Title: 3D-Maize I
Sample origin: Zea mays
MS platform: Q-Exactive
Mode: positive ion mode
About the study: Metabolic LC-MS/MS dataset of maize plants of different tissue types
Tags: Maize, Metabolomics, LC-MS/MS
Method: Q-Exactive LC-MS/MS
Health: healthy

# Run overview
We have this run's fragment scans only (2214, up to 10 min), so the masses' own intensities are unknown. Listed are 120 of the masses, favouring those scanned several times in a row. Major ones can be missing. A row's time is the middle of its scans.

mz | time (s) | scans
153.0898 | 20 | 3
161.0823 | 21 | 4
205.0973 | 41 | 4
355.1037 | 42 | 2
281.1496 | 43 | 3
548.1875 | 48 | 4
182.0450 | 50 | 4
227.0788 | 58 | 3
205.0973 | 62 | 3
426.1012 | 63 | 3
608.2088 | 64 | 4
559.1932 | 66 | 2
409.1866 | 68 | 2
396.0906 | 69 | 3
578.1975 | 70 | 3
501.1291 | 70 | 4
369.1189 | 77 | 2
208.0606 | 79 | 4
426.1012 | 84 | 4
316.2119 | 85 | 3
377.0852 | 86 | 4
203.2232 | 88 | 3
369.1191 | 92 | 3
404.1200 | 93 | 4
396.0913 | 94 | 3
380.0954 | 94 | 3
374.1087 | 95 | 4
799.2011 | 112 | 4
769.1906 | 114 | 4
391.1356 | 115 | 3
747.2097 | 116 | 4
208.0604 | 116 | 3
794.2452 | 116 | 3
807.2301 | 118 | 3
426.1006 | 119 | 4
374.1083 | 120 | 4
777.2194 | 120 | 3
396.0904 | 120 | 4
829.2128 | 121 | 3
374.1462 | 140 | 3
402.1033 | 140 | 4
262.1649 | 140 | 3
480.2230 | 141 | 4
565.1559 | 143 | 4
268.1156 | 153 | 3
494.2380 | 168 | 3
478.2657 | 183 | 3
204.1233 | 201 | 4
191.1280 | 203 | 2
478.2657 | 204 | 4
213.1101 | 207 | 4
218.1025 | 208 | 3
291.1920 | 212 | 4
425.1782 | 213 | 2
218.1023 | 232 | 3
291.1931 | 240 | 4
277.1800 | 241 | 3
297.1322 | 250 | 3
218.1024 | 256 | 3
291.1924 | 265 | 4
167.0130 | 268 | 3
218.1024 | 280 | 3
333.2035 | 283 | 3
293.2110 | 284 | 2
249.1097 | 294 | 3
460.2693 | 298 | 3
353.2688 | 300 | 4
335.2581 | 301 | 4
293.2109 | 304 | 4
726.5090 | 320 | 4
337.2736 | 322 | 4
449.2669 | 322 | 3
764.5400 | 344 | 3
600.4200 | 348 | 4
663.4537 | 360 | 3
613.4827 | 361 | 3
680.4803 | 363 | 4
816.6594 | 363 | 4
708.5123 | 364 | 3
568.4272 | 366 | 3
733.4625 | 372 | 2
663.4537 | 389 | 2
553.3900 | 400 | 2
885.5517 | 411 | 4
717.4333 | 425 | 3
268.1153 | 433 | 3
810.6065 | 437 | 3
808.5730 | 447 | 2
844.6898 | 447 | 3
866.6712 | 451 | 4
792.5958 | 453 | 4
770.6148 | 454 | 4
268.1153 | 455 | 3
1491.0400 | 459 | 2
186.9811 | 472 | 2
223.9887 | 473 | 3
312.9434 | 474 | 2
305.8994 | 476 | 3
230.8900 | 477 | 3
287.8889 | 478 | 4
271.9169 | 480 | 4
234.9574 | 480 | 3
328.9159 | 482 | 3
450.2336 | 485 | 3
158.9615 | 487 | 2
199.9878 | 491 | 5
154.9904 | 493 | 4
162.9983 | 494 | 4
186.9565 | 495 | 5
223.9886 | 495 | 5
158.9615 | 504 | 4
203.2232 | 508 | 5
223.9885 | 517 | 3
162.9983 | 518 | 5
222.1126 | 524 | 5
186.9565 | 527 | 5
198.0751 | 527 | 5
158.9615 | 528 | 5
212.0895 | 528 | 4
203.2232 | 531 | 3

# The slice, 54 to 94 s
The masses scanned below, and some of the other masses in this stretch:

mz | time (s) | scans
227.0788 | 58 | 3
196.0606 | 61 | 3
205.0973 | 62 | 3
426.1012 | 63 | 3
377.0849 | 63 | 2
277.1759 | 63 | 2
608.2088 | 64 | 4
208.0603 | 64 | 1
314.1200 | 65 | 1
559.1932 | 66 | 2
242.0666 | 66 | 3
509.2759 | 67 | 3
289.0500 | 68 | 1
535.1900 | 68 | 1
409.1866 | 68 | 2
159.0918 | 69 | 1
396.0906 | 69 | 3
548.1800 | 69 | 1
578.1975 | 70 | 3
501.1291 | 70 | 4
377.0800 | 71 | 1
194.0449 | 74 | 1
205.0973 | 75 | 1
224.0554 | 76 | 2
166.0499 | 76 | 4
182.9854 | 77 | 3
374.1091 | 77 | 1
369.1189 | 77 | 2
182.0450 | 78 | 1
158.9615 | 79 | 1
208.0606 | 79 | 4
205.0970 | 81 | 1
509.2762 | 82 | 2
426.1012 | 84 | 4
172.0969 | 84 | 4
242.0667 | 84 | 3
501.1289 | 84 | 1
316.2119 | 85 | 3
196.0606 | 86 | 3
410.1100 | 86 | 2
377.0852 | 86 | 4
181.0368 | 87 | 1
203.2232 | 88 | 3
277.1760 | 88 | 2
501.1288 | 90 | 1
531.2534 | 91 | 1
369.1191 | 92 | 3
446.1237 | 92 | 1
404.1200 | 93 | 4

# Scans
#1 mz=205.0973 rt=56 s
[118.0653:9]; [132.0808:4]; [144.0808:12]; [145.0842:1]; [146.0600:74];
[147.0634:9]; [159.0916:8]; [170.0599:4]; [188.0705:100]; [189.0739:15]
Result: [M+H]+, C11H12N2O2, NC(Cc1c[nH]c2ccccc12)C(=O)O, Tryptophan [level 2] The spectrum does not separate it from O=C(O)CNCc1c[nH]c2ccccc12.
Annotated peaks:
118.0653 C8H8N+ (loss of C3H5NO2)
132.0808 C9H10N+ (loss of C2H3NO2)
144.0808 C10H10N+ (loss of CH3NO2)
146.0600 C9H8NO+ (loss of C2H5NO)
159.0916 C10H11N2+ (loss of CH2O2)
170.0599 C11H8NO+ (loss of H2O + NH3)
188.0705 C11H10NO2+ (loss of NH3)

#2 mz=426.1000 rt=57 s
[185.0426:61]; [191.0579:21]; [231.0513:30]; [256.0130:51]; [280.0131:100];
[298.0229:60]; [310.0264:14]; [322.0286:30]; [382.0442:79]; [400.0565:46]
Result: The ion is C16H21NNaO11+. This scan alone may not settle the call. Much of the strong signal is not assigned to this ion.

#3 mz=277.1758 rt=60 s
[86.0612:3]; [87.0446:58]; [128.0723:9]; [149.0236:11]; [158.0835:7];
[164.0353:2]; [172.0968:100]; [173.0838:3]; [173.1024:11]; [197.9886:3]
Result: Ion formula probably C12H25N2O5+.
Annotated peaks:
87.0446 C4H7O2+
149.0236 C8H5O3+
172.0968 C8H14NO3+

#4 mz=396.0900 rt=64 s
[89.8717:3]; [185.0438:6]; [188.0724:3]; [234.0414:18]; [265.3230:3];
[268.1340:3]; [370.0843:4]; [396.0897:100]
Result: The ion is C15H19NNaO10+. This scan alone may not settle the call.

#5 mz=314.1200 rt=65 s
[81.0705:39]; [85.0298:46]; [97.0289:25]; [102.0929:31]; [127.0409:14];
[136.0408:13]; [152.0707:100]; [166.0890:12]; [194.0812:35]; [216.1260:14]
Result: By mass alone: 97.0289 C5H5O2+, 81.0705 C6H9+.

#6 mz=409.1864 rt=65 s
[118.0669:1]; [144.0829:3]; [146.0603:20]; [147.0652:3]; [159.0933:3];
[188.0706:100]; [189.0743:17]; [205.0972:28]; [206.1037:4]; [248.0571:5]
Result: The ion is C22H25N4O4+.
Annotated peaks:
146.0603 C9H8NO+
188.0706 C11H10NO2+
205.0972 C11H13N2O2+

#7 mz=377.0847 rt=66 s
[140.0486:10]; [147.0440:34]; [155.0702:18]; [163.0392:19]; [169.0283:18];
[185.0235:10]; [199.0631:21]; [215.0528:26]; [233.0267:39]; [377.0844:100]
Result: Tentatively Chlorogenic Acid, O=C(C=Cc1ccc(O)c(O)c1)OC1CC(O)(C(=O)O)CC(O)C1O (C16H18O9, [M+Na]+).
Annotated peaks:
147.0440 C9H7O2+
155.0702 C8H11O3+
163.0392 C9H7O3+
215.0528 C7H12NaO6+
233.0267 C6H10NaO8+
377.0844 precursor
Ranked candidates for C16H18O9 [M+Na]+:
Chlorogenic Acid, O=C(C=Cc1ccc(O)c(O)c1)OC1CC(O)(C(=O)O)CC(O)C1O, p=57%
Cryptochlorogenic acid, O=C(C=Cc1ccc(O)c(O)c1)OC1C(O)CC(O)(C(=O)O)CC1O, p=6%
O=C(C=Cc1ccc(O)cc1)OC1C(O)C(O)CC(O)(C(=O)O)C1O, p=3%
something else, p=34%

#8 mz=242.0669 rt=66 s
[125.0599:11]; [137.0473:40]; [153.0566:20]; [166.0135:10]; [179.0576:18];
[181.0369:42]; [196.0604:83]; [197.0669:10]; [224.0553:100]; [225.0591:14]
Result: C10H12NO6+; most likely C10H11NO6 as [M+H]+. No structure assigned.
Annotated peaks:
125.0599 C7H9O2+
137.0473 C7H7NO2+•
166.0135 C7H4NO4+ (loss of C3H8O2)
179.0576 C9H9NO3+•
181.0369 C8H7NO4+•
196.0604 C9H10NO4+ (loss of CH2O2)
224.0553 C10H10NO5+ (loss of H2O)
Ranked candidates for C10H11NO6 [M+H]+:
2,4-Dihydroxy-7,8-dimethoxy-2H-1,4-benzoxazin-3(4H)-one, COc1ccc2c(c1OC)OC(O)C(=O)N2O, p=15%
2,4-Dihydroxy-6,7-dimethoxy-2H-1,4-benzoxazin-3(4H)-one, COc1cc2c(cc1OC)N(O)C(=O)C(O)O2, p=8%
COc1cc(CC(=O)O)c([N+](=O)[O-])cc1OC, p=4%
something else, p=73%

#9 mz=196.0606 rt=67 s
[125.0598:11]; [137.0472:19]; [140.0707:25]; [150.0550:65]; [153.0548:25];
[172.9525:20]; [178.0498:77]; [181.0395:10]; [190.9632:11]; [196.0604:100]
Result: C9H10NO4+; most likely C9H9NO4 as [M+H]+. No structure assigned. This scan alone may not settle the call.
Annotated peaks:
125.0598 C7H9O2+ (loss of C2HNO2)
137.0472 C7H7NO2+•
140.0707 C7H10NO2+ (loss of C2O2)
150.0550 C8H8NO2+ (loss of CH2O2)
153.0548 C8H9O3+ (loss of HNCO)
178.0498 C9H8NO3+ (loss of H2O)
196.0604 precursor

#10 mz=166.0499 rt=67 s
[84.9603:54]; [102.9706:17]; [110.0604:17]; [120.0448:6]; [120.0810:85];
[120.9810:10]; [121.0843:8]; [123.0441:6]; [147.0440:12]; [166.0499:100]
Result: The ion is C8H8NO3+. This scan alone may not settle the call. Much of the strong signal is not assigned to this ion.

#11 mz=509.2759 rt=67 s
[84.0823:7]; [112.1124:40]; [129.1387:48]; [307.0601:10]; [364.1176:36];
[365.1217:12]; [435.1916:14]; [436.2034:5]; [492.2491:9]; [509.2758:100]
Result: C28H37N4O5+; most likely C28H36N4O5 as [M+H]+. No structure assigned.
Annotated peaks:
112.1124 C7H14N+
129.1387 C7H17N2+
307.0601 C18H11O5+
435.1916 C25H27N2O5+ (loss of C3H10N2)
492.2491 C28H34N3O5+ (loss of NH3)
509.2758 precursor

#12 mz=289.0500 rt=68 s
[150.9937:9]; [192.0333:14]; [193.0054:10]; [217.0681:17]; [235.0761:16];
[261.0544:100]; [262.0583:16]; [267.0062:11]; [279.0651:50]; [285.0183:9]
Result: Reads as iron adduct ion (FeC12H18O3Na+). This scan alone may not settle the call.

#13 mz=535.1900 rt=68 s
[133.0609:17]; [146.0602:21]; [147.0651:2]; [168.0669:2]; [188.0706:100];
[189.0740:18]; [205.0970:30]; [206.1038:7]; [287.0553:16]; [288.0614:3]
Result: Candidate ion formulas, none certain: C29H31N2O6S+ 0.23.

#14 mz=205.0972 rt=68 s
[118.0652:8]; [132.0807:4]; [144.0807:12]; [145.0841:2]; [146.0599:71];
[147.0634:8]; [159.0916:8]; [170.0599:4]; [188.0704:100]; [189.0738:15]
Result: Tryptophan, C11H12N2O2, [M+H]+, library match (level 2). SMILES NC(Cc1c[nH]c2ccccc12)C(=O)O Could also be O=C(O)CNCc1c[nH]c2ccccc12.
Annotated peaks:
118.0652 C8H8N+ (loss of C3H5NO2)
132.0807 C9H10N+ (loss of C2H3NO2)
144.0807 C10H10N+ (loss of CH3NO2)
146.0599 C9H8NO+ (loss of C2H5NO)
159.0916 C10H11N2+ (loss of CH2O2)
170.0599 C11H8NO+ (loss of H2O + NH3)
188.0704 C11H10NO2+ (loss of NH3)

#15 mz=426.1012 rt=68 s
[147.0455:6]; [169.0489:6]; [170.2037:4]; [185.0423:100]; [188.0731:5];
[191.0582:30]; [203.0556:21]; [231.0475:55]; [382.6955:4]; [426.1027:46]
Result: C16H21NNaO11+; most likely C16H21NO11 as [M+Na]+. No structure assigned.
Annotated peaks:
147.0455 C9H7O2+
185.0423 C6H10NaO5+
191.0582 C10H9NO3+•
203.0556 C8H11O6+
231.0475 C7H12NaO7+
426.1027 precursor
Ranked candidates for C16H21NO11 [M+Na]+:
COc1ccc2c(c1OC)OC(OC1OC(CO)C(O)C(O)C1O)C(=O)N2O, p=46%
COc1ccc2c(c1)OC(O)(C1(O)C(O)OC(CO)C(O)C1O)C(=O)N2OC, p=5%
COc1cc2c(cc1OC)N(O)C(=O)C(OC1OC(CO)C(O)C(O)C1O)O2 (in silico), p=4%
COc1c(CO)ccc2c1OC(OC1OC(CO)C(O)C(O)C1O)C(=O)N2O, p=4%
something else, p=41%

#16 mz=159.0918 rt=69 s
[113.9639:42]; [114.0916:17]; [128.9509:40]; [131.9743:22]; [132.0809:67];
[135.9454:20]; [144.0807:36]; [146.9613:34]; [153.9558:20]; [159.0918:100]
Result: C10H11N2+; most likely C10H10N2 as [M+H]+. No structure assigned.

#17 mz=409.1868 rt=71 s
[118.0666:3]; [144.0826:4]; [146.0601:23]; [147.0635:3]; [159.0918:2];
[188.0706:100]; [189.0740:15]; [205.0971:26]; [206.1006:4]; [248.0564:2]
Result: The ion is C22H25N4O4+. Likely class: Indoles and derivatives.
Annotated peaks:
146.0601 C9H8NO+
188.0706 C11H10NO2+
205.0971 C11H13N2O2+

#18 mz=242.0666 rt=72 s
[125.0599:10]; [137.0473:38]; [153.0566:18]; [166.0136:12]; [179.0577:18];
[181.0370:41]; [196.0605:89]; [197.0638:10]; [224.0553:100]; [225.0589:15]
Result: The ion is C10H12NO6+.
Annotated peaks:
125.0599 C7H9O2+
137.0473 C7H7NO2+•
166.0136 C7H4NO4+ (loss of C3H8O2)
179.0577 C9H9NO3+•
181.0370 C8H7NO4+•
196.0605 C9H10NO4+ (loss of CH2O2)
224.0553 C10H10NO5+ (loss of H2O)

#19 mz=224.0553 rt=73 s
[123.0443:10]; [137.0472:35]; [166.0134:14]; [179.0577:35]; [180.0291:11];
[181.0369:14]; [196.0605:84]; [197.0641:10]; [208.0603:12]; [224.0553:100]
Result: The ion is C10H10NO5+.
Annotated peaks:
123.0443 C7H7O2+
137.0472 C7H7NO2+•
166.0134 C7H4NO4+ (loss of C3H6O)
179.0577 C9H9NO3+•
180.0291 C8H6NO4+ (loss of C2H4O)
181.0369 C8H7NO4+•
196.0605 C9H10NO4+ (loss of CO)
224.0553 precursor

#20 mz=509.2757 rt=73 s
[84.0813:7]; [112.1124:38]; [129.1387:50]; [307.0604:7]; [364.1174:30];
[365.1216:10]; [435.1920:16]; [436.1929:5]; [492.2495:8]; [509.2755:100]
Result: C28H37N4O5+; most likely C28H36N4O5 as [M+H]+. No structure assigned.
Annotated peaks:
84.0813 C5H10N+
112.1124 C7H14N+
129.1387 C7H17N2+
307.0604 C18H11O5+
435.1920 C25H27N2O5+ (loss of C3H10N2)
492.2495 C28H34N3O5+ (loss of NH3)
509.2755 precursor

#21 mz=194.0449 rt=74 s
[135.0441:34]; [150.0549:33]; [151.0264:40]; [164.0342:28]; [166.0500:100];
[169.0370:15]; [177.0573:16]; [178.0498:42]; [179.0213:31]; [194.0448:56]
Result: The ion is C9H8NO4+.
Annotated peaks:
135.0441 C8H7O2+ (loss of CHNO2)
150.0549 C8H8NO2+ (loss of CO2)
151.0264 C7H5NO3+•
164.0342 C8H6NO3+ (loss of CH2O)
166.0500 C8H8NO3+ (loss of CO)
169.0370 C7H7NO4+•
179.0213 C8H5NO4+•
194.0448 precursor

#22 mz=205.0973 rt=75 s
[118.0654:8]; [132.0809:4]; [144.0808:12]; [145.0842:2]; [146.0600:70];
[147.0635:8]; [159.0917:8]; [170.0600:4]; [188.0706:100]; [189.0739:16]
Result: Tryptophan, C11H12N2O2, [M+H]+, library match (level 2). SMILES NC(Cc1c[nH]c2ccccc12)C(=O)O Ambiguous: O=C(O)CNCc1c[nH]c2ccccc12 fits too.
Annotated peaks:
118.0654 C8H8N+ (loss of C3H5NO2)
132.0809 C9H10N+ (loss of C2H3NO2)
144.0808 C10H10N+ (loss of CH3NO2)
146.0600 C9H8NO+ (loss of C2H5NO)
159.0917 C10H11N2+ (loss of CH2O2)
170.0600 C11H8NO+ (loss of H2O + NH3)
188.0706 C11H10NO2+ (loss of NH3)

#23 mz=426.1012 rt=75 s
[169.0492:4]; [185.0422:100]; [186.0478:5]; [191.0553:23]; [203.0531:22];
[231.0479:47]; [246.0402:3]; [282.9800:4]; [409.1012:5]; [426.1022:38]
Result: C16H21NNaO11+; most likely C16H21NO11 as [M+Na]+. No structure assigned.
Annotated peaks:
185.0422 C6H10NaO5+
191.0553 C7H11O6+
203.0531 C6H12NaO6+
231.0479 C7H12NaO7+
426.1022 precursor
Ranked candidates for C16H21NO11 [M+Na]+:
COc1ccc2c(c1OC)OC(OC1OC(CO)C(O)C(O)C1O)C(=O)N2O, p=46%
COc1ccc2c(c1)OC(O)(C1(O)C(O)OC(CO)C(O)C1O)C(=O)N2OC, p=5%
COc1cc2c(cc1OC)N(O)C(=O)C(OC1OC(CO)C(O)C(O)C1O)O2 (in silico), p=4%
COc1c(CO)ccc2c1OC(OC1OC(CO)C(O)C(O)C1O)C(=O)N2O, p=4%
something else, p=41%

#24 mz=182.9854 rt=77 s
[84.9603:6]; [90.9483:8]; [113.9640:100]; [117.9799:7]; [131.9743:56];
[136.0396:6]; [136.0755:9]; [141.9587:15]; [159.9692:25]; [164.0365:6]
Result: Reads as inorganic or metal-containing ion.

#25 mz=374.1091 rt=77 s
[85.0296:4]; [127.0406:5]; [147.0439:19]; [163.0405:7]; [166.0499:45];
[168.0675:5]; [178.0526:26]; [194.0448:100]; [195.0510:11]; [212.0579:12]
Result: [M+H]+ of C15H19NO10: DIMBOA + O-Hex, COc1ccc2c(c1)OC(OC1OC(CO)C(O)C(O)C1O)C(=O)N2O, or an isomer much like it.
Annotated peaks:
147.0439 C9H7O2+
163.0405 C9H7O3+
166.0499 C8H8NO3+
194.0448 C9H8NO4+

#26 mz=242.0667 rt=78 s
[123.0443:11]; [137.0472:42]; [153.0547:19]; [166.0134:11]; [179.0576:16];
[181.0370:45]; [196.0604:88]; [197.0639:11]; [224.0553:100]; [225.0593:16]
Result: The ion is C10H12NO6+.
Annotated peaks:
123.0443 C7H7O2+
137.0472 C7H7NO2+•
153.0547 C8H9O3+ (loss of C2H3NO3)
166.0134 C7H4NO4+ (loss of C3H8O2)
179.0576 C9H9NO3+•
181.0370 C8H7NO4+•
196.0604 C9H10NO4+ (loss of CH2O2)
224.0553 C10H10NO5+ (loss of H2O)

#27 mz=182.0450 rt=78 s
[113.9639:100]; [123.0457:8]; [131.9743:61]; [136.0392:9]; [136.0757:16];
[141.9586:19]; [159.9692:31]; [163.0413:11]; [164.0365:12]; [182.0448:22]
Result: The ion is C8H8NO4+. This scan alone may not settle the call. Much of the strong signal is not assigned to this ion.

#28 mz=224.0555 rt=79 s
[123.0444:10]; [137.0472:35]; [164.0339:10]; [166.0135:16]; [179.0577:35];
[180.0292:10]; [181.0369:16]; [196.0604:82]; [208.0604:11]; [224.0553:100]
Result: The ion is C10H10NO5+.
Annotated peaks:
123.0444 C7H7O2+
137.0472 C7H7NO2+•
164.0339 C8H6NO3+ (loss of C2H4O2)
166.0135 C7H4NO4+ (loss of C3H6O)
179.0577 C9H9NO3+•
180.0292 C8H6NO4+ (loss of C2H4O)
181.0369 C8H7NO4+•
196.0604 C9H10NO4+ (loss of CO)
224.0553 precursor

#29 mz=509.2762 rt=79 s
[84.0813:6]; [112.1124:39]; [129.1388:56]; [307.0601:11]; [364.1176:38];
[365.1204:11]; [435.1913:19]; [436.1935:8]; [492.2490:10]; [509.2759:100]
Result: C28H37N4O5+; most likely C28H36N4O5 as [M+H]+. No structure assigned.
Annotated peaks:
84.0813 C5H10N+
112.1124 C7H14N+
129.1388 C7H17N2+
307.0601 C18H11O5+
435.1913 C25H27N2O5+ (loss of C3H10N2)
492.2490 C28H34N3O5+ (loss of NH3)
509.2759 precursor

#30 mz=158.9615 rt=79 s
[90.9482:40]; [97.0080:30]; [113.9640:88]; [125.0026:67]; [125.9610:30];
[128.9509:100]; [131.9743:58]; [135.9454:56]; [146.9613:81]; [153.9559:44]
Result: Reads as salt cluster ion.

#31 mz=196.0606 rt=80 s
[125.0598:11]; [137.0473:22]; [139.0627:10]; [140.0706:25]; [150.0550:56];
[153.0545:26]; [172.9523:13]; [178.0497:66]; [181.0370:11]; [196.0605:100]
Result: The ion is C9H10NO4+.
Annotated peaks:
125.0598 C7H9O2+ (loss of C2HNO2)
137.0473 C7H7NO2+•
139.0627 C7H9NO2+•
140.0706 C7H10NO2+ (loss of C2O2)
150.0550 C8H8NO2+ (loss of CH2O2)
153.0545 C8H9O3+ (loss of HNCO)
178.0497 C9H8NO3+ (loss of H2O)
181.0370 C8H7NO4+•
196.0605 precursor

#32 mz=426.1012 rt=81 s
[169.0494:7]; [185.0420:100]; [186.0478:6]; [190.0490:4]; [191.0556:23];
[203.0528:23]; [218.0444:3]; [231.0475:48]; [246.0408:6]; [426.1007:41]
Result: C16H21NNaO11+; most likely C16H21NO11 as [M+Na]+. No structure assigned. Likely class: Organooxygen compounds.
Annotated peaks:
169.0494 C8H9O4+
185.0420 C6H10NaO5+
191.0556 C7H11O6+
203.0528 C6H12NaO6+
231.0475 C7H12NaO7+
426.1007 precursor
Ranked candidates for C16H21NO11 [M+Na]+:
COc1ccc2c(c1OC)OC(OC1OC(CO)C(O)C(O)C1O)C(=O)N2O, p=46%
COc1ccc2c(c1)OC(O)(C1(O)C(O)OC(CO)C(O)C1O)C(=O)N2OC, p=5%
COc1cc2c(cc1OC)N(O)C(=O)C(OC1OC(CO)C(O)C(O)C1O)O2 (in silico), p=4%
COc1c(CO)ccc2c1OC(OC1OC(CO)C(O)C(O)C1O)C(=O)N2O, p=4%
something else, p=41%

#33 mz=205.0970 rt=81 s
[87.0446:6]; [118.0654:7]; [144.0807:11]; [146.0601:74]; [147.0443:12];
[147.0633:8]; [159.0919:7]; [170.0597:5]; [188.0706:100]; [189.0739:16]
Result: Level 2: Tryptophan | C11H12N2O2 | [M+H]+ | NC(Cc1c[nH]c2ccccc12)C(=O)O The spectrum does not separate it from O=C(O)CNCc1c[nH]c2ccccc12.
Annotated peaks:
118.0654 C8H8N+ (loss of C3H5NO2)
144.0807 C10H10N+ (loss of CH3NO2)
146.0601 C9H8NO+ (loss of C2H5NO)
159.0919 C10H11N2+ (loss of CH2O2)
170.0597 C11H8NO+ (loss of H2O + NH3)
188.0706 C11H10NO2+ (loss of NH3)

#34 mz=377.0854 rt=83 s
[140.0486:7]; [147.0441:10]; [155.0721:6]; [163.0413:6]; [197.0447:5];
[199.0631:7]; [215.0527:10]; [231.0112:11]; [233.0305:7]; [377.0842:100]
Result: [M+Na]+ of C16H18O9: Chlorogenic Acid, O=C(C=Cc1ccc(O)c(O)c1)OC1CC(O)(C(=O)O)CC(O)C1O, or an isomer much like it.
Annotated peaks:
147.0441 C9H7O2+
197.0447 C9H9O5+
215.0527 C7H12NaO6+
231.0112 C6H8NaO8+
233.0305 C8H9O8+
377.0842 precursor
Ranked candidates for C16H18O9 [M+Na]+:
Chlorogenic Acid, O=C(C=Cc1ccc(O)c(O)c1)OC1CC(O)(C(=O)O)CC(O)C1O, p=45%
Cryptochlorogenic acid, O=C(C=Cc1ccc(O)c(O)c1)OC1C(O)CC(O)(C(=O)O)CC1O, p=14%
1-Caffeoylquinic acid, O=C(C=Cc1ccc(O)c(O)c1)OC1(C(=O)O)CC(O)C(O)C(O)C1, p=10%
O=C(C=Cc1ccc(O)c(O)c1)OC1CC(O)C(C(=O)O)C(O)C1O, p=7%
O=COC1(O)CC(O)C(OC(=O)C=Cc2ccc(O)c(O)c2)C(O)C1, p=4%
something else, p=20%

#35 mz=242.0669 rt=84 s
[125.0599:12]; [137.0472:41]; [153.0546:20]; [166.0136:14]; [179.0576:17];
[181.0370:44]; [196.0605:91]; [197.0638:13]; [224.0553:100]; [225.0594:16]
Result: C10H12NO6+; most likely C10H11NO6 as [M+H]+. No structure assigned.
Annotated peaks:
125.0599 C7H9O2+
137.0472 C7H7NO2+•
153.0546 C8H9O3+ (loss of C2H3NO3)
166.0136 C7H4NO4+ (loss of C3H8O2)
179.0576 C9H9NO3+•
181.0370 C8H7NO4+•
196.0605 C9H10NO4+ (loss of CH2O2)
224.0553 C10H10NO5+ (loss of H2O)
Ranked candidates for C10H11NO6 [M+H]+:
2,4-Dihydroxy-7,8-dimethoxy-2H-1,4-benzoxazin-3(4H)-one, COc1ccc2c(c1OC)OC(O)C(=O)N2O, p=15%
2,4-Dihydroxy-6,7-dimethoxy-2H-1,4-benzoxazin-3(4H)-one, COc1cc2c(cc1OC)N(O)C(=O)C(O)O2, p=8%
COc1cc(CC(=O)O)c([N+](=O)[O-])cc1OC, p=4%
something else, p=73%

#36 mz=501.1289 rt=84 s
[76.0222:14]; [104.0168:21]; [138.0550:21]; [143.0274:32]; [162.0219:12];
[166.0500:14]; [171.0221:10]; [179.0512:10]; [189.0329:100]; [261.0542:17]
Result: Ion formula probably C19H25N4O10S+.
Annotated peaks:
76.0222 C2H6NS+
104.0168 C3H6NOS+
138.0550 C7H8NO2+
143.0274 C5H7N2OS+
162.0219 C5H8NO3S+
166.0500 C8H8NO3+
171.0221 C6H7N2O2S+
179.0512 C8H9N3S+•
189.0329 C6H9N2O3S+

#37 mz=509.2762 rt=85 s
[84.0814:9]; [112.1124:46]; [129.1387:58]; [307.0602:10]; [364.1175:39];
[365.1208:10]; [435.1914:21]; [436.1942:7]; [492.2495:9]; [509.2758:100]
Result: C28H37N4O5+; most likely C28H36N4O5 as [M+H]+. No structure assigned.
Annotated peaks:
84.0814 C5H10N+
112.1124 C7H14N+
129.1387 C7H17N2+
307.0602 C18H11O5+
435.1914 C25H27N2O5+ (loss of C3H10N2)
492.2495 C28H34N3O5+ (loss of NH3)
509.2758 precursor

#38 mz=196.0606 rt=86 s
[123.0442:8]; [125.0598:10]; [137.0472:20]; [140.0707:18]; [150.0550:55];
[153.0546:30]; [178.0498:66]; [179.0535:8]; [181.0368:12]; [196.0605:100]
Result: The ion is C9H10NO4+.
Annotated peaks:
123.0442 C7H7O2+ (loss of C2H3NO2)
125.0598 C7H9O2+ (loss of C2HNO2)
137.0472 C7H7NO2+•
140.0707 C7H10NO2+ (loss of C2O2)
150.0550 C8H8NO2+ (loss of CH2O2)
153.0546 C8H9O3+ (loss of HNCO)
178.0498 C9H8NO3+ (loss of H2O)
181.0368 C8H7NO4+•
196.0605 precursor

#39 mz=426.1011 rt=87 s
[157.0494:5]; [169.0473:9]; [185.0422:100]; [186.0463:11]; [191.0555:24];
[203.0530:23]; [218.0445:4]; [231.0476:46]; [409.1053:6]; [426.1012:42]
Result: C16H21NNaO11+; most likely C16H21NO11 as [M+Na]+. No structure assigned. Likely class: Organooxygen compounds.
Annotated peaks:
157.0494 C7H9O4+
169.0473 C6H10NaO4+
185.0422 C6H10NaO5+
191.0555 C7H11O6+
203.0530 C6H12NaO6+
218.0445 C11H8NO4+
231.0476 C7H12NaO7+
426.1012 precursor
Ranked candidates for C16H21NO11 [M+Na]+:
COc1ccc2c(c1OC)OC(OC1OC(CO)C(O)C(O)C1O)C(=O)N2O, p=46%
COc1ccc2c(c1)OC(O)(C1(O)C(O)OC(CO)C(O)C1O)C(=O)N2OC, p=5%
COc1cc2c(cc1OC)N(O)C(=O)C(OC1OC(CO)C(O)C(O)C1O)O2 (in silico), p=4%
COc1c(CO)ccc2c1OC(OC1OC(CO)C(O)C(O)C1O)C(=O)N2O, p=4%
something else, p=41%

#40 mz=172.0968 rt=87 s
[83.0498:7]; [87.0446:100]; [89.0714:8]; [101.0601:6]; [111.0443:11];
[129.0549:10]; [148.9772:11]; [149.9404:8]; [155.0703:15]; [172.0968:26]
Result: The ion is C8H14NO3+.
Annotated peaks:
83.0498 C5H7O+ (loss of C3H7NO2)
87.0446 C4H7O2+ (loss of C4H7NO)
101.0601 C5H9O2+ (loss of C3H5NO)
111.0443 C6H7O2+ (loss of C2H7NO)
129.0549 C6H9O3+ (loss of C2H5N)
155.0703 C8H11O3+ (loss of NH3)
172.0968 precursor

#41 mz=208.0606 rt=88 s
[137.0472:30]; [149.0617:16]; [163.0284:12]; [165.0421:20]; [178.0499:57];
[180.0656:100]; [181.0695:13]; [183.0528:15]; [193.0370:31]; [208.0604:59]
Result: The ion is C10H10NO4+. Possibly formed in the source.
Annotated peaks:
137.0472 C7H7NO2+•
165.0421 C8H7NO3+•
178.0499 C9H8NO3+ (loss of CH2O)
180.0656 C9H10NO3+ (loss of CO)
183.0528 C8H9NO4+•
193.0370 C9H7NO4+•
208.0604 precursor

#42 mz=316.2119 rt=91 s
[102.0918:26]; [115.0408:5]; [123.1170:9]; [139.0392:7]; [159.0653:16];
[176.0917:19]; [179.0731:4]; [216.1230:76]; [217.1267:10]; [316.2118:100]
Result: Tentatively COC(=O)CCC(=O)OCCN1C(C)(C)CC(O)CC1(C)C (C16H29NO5, [M+H]+).
Annotated peaks:
102.0918 C5H12NO+
123.1170 C9H15+
139.0392 C7H7O3+
159.0653 C7H11O4+
176.0917 C7H14NO4+
216.1230 C10H18NO4+
316.2118 precursor
Ranked candidates for C16H29NO5 [M+H]+:
COC(=O)CCC(=O)OCCN1C(C)(C)CC(O)CC1(C)C, p=63%
C=C(CC(=O)OC)OOCCN1C(C)(C)CC(O)CC1(C)C, p=6%
COC(=O)CCC(=O)OCCN1C(C)(C)CCC(O)C1(C)C, p=3%
something else, p=28%

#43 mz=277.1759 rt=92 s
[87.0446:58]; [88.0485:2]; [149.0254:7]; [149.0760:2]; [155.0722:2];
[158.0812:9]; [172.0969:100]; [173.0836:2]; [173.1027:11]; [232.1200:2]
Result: Ion formula probably C12H25N2O5+.
Annotated peaks:
87.0446 C4H7O2+
158.0812 C7H12NO3+
172.0969 C8H14NO3+

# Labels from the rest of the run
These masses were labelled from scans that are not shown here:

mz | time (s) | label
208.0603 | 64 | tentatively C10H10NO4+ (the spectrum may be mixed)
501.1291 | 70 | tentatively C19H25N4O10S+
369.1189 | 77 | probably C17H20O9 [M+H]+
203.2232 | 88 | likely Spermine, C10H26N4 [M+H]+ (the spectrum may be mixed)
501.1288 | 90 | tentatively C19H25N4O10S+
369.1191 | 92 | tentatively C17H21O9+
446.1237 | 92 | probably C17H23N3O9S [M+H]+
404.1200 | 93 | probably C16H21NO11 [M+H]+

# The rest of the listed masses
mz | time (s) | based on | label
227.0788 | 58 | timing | probably [M+Na]+ of the molecule that gives 205.0973 (putatively Tryptophan or an isomer)
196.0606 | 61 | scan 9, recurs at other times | probably C9H9NO4 [M+H]+ (perhaps background, or a peak's tail)
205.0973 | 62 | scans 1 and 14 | putatively Tryptophan or an isomer, C11H12N2O2 [M+H]+
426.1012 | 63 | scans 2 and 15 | probably C16H21NO11 [M+Na]+
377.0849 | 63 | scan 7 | tentatively Chlorogenic Acid, C16H18O9 [M+Na]+
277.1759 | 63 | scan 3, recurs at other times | tentatively C12H25N2O5+ (perhaps background, or a peak's tail)
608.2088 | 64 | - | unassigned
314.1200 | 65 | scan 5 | unassigned
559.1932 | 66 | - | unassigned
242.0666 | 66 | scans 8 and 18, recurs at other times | probably C10H11NO6 [M+H]+ (perhaps background, or a peak's tail)
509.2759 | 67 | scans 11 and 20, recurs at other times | probably C28H36N4O5 [M+H]+ (perhaps background, or a peak's tail)
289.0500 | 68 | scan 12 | probably an iron adduct ion
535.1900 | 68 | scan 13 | unassigned
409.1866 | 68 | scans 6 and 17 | C22H25N4O4+
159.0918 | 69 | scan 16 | probably C10H10N2 [M+H]+
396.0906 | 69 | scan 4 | probably C15H19NNaO10+
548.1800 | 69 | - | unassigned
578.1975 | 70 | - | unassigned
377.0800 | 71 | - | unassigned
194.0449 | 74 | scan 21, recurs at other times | C9H8NO4+ (perhaps background, or a peak's tail)
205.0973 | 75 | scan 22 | putatively Tryptophan or an isomer, C11H12N2O2 [M+H]+
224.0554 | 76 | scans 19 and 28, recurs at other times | C10H10NO5+ (perhaps background, or a peak's tail)
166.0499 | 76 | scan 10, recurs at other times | probably C8H8NO3+ (the spectrum may be mixed) (perhaps background, or a peak's tail)
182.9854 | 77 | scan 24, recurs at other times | probably an inorganic or metal-containing ion (perhaps background, or a peak's tail)
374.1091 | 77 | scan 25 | DIMBOA + O-Hex or an isomer, C15H19NO10 [M+H]+
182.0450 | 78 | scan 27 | probably C8H8NO4+ (the spectrum may be mixed)
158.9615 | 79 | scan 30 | probably a salt cluster ion
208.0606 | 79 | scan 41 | C10H10NO4+
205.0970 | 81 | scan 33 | putatively Tryptophan or an isomer, C11H12N2O2 [M+H]+
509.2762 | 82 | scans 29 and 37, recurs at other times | probably C28H36N4O5 [M+H]+ (perhaps background, or a peak's tail)
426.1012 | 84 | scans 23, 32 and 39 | probably C16H21NO11 [M+Na]+
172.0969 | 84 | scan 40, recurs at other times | C8H14NO3+ (perhaps background, or a peak's tail)
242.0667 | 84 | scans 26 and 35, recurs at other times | probably C10H11NO6 [M+H]+ (perhaps background, or a peak's tail)
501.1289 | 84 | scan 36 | tentatively C19H25N4O10S+
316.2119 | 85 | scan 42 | tentatively COC(=O)CCC(=O)OCCN1C(C)(C)CC(O)CC1(C)C, C16H29NO5 [M+H]+, usually a lab contaminant
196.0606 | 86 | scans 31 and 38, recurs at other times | C9H10NO4+ (perhaps background, or a peak's tail)
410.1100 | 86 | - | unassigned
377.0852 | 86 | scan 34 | Chlorogenic Acid or an isomer, C16H18O9 [M+Na]+
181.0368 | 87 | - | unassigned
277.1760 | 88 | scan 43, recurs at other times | tentatively C12H25N2O5+ (perhaps background, or a peak's tail)
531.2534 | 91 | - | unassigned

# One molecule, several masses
- At 62 s, 2 masses probably come from one molecule, putatively Tryptophan or an isomer (C11H12N2O2): 205.0973 [M+H]+ and 227.0788 [M+Na]+.